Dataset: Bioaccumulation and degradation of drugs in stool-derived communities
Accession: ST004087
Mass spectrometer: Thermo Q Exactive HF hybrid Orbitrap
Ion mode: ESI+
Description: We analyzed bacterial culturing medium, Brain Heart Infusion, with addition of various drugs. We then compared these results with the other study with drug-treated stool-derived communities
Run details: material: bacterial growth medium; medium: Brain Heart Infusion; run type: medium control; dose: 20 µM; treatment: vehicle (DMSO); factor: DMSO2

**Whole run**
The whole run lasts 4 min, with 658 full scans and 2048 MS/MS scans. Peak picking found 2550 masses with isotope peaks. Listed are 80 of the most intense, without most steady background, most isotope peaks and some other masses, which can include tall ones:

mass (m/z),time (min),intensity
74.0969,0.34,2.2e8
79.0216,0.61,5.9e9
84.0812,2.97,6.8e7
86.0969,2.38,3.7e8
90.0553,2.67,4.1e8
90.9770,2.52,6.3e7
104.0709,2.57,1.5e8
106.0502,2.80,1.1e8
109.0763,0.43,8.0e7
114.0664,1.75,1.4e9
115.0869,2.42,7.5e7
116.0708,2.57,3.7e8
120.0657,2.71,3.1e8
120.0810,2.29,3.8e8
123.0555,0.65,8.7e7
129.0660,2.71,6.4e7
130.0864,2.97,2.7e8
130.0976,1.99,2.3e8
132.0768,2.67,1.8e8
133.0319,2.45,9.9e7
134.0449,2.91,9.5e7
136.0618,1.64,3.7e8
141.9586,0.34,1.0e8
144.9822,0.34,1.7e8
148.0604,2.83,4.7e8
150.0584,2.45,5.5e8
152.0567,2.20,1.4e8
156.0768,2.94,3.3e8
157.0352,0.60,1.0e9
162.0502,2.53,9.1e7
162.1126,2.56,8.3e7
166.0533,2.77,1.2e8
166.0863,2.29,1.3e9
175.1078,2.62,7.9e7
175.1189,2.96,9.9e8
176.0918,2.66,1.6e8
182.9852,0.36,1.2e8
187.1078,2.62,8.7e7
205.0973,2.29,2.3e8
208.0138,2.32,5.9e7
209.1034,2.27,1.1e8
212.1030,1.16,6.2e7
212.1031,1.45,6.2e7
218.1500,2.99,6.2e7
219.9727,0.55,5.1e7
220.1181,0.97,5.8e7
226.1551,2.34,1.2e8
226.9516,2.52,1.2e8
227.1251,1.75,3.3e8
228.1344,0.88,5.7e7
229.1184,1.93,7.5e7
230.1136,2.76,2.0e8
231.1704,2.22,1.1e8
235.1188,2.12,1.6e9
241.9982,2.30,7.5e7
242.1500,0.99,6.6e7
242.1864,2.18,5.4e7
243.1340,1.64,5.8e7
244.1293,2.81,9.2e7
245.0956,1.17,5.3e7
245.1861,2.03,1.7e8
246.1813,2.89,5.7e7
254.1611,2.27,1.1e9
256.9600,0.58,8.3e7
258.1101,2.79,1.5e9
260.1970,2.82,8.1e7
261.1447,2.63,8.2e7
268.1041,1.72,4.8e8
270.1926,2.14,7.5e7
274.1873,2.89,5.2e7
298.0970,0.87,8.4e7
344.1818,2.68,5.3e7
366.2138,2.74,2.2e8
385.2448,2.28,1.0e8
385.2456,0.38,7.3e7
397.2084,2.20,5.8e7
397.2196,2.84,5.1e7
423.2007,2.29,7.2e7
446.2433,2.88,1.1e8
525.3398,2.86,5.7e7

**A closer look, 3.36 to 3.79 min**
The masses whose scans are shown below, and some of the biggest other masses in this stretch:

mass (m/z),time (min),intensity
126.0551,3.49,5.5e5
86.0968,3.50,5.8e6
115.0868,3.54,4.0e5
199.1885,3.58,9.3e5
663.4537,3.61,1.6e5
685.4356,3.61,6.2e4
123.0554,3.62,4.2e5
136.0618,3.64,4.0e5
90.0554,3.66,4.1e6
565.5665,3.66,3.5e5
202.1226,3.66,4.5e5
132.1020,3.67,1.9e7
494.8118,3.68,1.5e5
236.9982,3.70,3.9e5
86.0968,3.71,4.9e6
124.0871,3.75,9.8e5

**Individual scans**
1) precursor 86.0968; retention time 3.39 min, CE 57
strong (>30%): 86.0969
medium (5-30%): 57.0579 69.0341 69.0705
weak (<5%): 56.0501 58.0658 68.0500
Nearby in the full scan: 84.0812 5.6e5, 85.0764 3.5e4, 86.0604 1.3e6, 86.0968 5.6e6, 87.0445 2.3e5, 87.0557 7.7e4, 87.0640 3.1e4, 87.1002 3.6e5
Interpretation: Likely formula C5H11N ([M+H]+, ion C5H12N+).
Structure candidates for C5H11N [M+H]+, most likely first: pentan-2-imine, CCCC(C)=N (0.15); Piperidine, C1CCNCC1 (0.10); something else (0.75)

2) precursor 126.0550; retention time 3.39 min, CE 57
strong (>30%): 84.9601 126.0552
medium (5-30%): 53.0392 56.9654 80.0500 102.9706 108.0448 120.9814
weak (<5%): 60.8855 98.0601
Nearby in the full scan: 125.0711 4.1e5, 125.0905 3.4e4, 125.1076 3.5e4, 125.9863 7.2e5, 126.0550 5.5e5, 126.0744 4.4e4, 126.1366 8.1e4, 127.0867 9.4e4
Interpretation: Ion formula C6H8NO2+; adduct and structure open. Much of the strong signal is not assigned to this ion. The spectrum may be mixed.

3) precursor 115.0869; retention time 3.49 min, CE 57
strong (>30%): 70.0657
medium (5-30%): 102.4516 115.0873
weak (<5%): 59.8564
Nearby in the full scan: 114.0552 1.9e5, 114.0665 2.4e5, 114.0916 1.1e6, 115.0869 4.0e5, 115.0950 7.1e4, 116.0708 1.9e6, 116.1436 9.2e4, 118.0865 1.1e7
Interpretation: Likely formula C5H10N2O ([M+H]+, ion C5H11N2O+). Class: Carboxylic acids and derivatives. A better scan would help confirm this.
Structure candidates, most likely first: 3-aminopiperidin-2-one, NC1CCCNC1=O as [M+H]+ (0.33); prolinamide, NC(=O)C1CCCN1 as [M+H]+ (0.05); Ornithine, NCCCC(N)C(=O)O as [M+H-H2O]+ (0.05); something else (0.57)

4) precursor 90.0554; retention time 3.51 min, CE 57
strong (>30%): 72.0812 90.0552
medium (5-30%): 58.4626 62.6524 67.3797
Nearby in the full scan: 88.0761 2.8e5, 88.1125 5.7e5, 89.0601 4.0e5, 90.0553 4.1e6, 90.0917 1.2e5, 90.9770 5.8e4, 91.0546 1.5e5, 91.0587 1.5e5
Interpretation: Ion formula C3H8NO2+; adduct and structure open. A better scan would help confirm this. Much of the strong signal is not assigned to this ion.

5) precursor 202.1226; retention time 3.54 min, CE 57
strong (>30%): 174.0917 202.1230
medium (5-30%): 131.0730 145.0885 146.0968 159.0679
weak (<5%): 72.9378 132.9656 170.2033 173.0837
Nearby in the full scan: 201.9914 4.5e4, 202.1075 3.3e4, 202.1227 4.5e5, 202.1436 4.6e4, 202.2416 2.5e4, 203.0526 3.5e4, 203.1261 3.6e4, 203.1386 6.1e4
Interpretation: Tentatively 6-ethoxy-2,4-dimethylquinoline, CCOc1ccc2nc(C)cc(C)c2c1 (C13H15NO, [M+H]+). Class: Quinolines and derivatives.
Structure candidates for C13H15NO [M+H]+, most likely first: 6-ethoxy-2,4-dimethylquinoline, CCOc1ccc2nc(C)cc(C)c2c1 (0.67); something else (0.33)

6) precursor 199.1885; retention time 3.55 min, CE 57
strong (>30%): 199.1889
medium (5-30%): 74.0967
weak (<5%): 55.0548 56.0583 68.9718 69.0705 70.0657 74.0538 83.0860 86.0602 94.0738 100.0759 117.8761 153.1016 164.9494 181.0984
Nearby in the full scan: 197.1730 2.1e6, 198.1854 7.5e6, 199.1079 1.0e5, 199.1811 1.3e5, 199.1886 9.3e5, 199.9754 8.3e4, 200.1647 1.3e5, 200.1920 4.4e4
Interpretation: Tentatively Azacyclotridecan-2-one, O=C1CCCCCCCCCCCN1 (C12H23NO, [M+H]+). What was isolated is the M+1 isotope of that ion.

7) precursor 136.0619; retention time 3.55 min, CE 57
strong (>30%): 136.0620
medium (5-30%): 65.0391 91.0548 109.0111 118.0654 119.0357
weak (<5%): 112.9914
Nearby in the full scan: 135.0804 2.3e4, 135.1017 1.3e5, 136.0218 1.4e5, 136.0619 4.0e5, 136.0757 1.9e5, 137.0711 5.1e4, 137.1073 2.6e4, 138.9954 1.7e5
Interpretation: Ion formula C5H6N5+; adduct and structure open.

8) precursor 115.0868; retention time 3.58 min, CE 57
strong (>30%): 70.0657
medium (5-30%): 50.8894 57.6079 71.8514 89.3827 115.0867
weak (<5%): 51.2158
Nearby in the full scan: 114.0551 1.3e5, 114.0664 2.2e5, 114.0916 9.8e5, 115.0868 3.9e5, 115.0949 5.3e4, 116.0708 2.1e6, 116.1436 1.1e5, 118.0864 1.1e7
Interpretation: Ion formula C5H11N2O+; adduct and structure open. Class: Carboxylic acids and derivatives. A better scan would help confirm this.
Structure candidates for C5H10N2O [M+H]+, most likely first: prolinamide, NC(=O)C1CCCN1 (0.24); something else (0.76)

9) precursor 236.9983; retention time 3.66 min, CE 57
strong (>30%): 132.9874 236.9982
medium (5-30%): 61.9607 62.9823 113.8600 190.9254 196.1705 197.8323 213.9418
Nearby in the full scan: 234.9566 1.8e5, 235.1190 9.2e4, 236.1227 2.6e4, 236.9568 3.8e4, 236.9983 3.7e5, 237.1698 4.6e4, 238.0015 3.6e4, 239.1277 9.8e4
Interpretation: Likely inorganic or metal-containing ion.

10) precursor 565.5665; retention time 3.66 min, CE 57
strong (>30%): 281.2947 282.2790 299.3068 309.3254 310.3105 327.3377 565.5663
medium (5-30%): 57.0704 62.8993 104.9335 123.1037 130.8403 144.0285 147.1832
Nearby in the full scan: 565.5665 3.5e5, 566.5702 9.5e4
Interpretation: Likely N-[2-(hexadecanoylamino)ethyl]octadecanamide, CCCCCCCCCCCCCCCCCC(=O)NCCNC(=O)CCCCCCCCCCCCCCC or a close isomer (C36H72N2O2, [M+H]+). Class: Fatty Acyls.

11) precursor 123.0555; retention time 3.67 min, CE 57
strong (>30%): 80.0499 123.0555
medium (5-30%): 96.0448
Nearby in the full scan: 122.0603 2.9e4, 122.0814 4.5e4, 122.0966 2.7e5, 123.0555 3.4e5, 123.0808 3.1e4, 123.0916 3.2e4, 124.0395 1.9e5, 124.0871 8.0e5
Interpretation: [M+H]+ of C6H6N2O, probably Nicotinamide, NC(=O)c1cccnc1. Class: Pyridines and derivatives.
Structure candidates for C6H6N2O [M+H]+, most likely first: Nicotinamide, NC(=O)c1cccnc1 (0.88); Isonicotinamide, NC(=O)c1ccncc1 (0.08); something else (0.04)

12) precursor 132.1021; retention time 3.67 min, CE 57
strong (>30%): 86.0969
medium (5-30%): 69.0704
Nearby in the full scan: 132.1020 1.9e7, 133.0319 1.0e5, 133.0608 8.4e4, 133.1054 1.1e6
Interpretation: Tentatively Isoleucine, CCC(C)C(N)C(=O)O or a related isomer (C6H13NO2, [M+H]+). Class: Carboxylic acids and derivatives.

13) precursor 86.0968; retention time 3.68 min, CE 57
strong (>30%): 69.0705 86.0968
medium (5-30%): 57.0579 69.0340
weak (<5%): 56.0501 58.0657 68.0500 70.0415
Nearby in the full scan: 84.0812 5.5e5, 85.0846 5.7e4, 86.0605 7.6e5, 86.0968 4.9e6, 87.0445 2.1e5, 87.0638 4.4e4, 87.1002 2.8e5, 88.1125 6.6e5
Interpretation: Likely formula C5H11N ([M+H]+, ion C5H12N+).
Structure candidates for C5H11N [M+H]+, most likely first: pentan-2-imine, CCCC(C)=N (0.15); Piperidine, C1CCNCC1 (0.10); something else (0.75)

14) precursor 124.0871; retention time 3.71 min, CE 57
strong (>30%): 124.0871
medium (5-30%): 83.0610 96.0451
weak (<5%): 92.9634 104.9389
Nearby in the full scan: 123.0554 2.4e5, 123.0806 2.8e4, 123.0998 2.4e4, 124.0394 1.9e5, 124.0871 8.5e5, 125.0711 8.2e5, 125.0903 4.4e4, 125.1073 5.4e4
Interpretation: Ion formula probably C6H10N3+.

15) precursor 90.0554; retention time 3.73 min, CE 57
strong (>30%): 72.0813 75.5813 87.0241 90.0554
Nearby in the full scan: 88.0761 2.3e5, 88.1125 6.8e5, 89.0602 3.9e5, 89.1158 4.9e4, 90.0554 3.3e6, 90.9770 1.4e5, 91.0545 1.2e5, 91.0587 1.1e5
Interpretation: Ion formula C3H8NO2+; adduct and structure open. A better scan would help confirm this. Much of the strong signal is not assigned to this ion.

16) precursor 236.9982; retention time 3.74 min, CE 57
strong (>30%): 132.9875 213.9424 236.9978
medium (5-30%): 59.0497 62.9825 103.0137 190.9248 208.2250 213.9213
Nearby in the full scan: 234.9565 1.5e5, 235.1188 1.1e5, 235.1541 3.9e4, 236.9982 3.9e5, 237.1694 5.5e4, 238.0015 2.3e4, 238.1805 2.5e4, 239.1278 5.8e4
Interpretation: Likely inorganic or metal-containing ion.

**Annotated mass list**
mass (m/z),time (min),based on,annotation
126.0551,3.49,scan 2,probably C6H8NO2+ (the spectrum may be mixed)
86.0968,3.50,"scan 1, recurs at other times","probably C5H11N [M+H]+ (perhaps background, or a peak's tail)"
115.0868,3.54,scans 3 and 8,probably C5H10N2O [M+H]+
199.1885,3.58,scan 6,perhaps an isotope peak of C12H24NO+
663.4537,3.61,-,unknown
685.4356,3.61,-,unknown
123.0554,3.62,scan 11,"likely Nicotinamide, C6H6N2O [M+H]+"
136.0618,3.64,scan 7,probably C5H6N5+
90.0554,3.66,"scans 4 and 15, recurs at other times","probably C3H8NO2+ (the spectrum may be mixed) (perhaps background, or a peak's tail)"
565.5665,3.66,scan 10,"likely N-[2-(hexadecanoylamino)ethyl]octadecanamide or an isomer, C36H72N2O2 [M+H]+, usually a lab contaminant"
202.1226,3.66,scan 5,"tentatively 6-ethoxy-2,4-dimethylquinoline, C13H15NO [M+H]+"
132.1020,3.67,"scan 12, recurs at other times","tentatively Isoleucine or an isomer, C6H13NO2 [M+H]+ (perhaps background, or a peak's tail)"
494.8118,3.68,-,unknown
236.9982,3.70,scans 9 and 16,probably an inorganic or metal-containing ion
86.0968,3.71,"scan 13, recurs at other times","probably C5H11N [M+H]+ (perhaps background, or a peak's tail)"
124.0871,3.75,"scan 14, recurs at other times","tentatively C6H10N3+ (perhaps background, or a peak's tail)"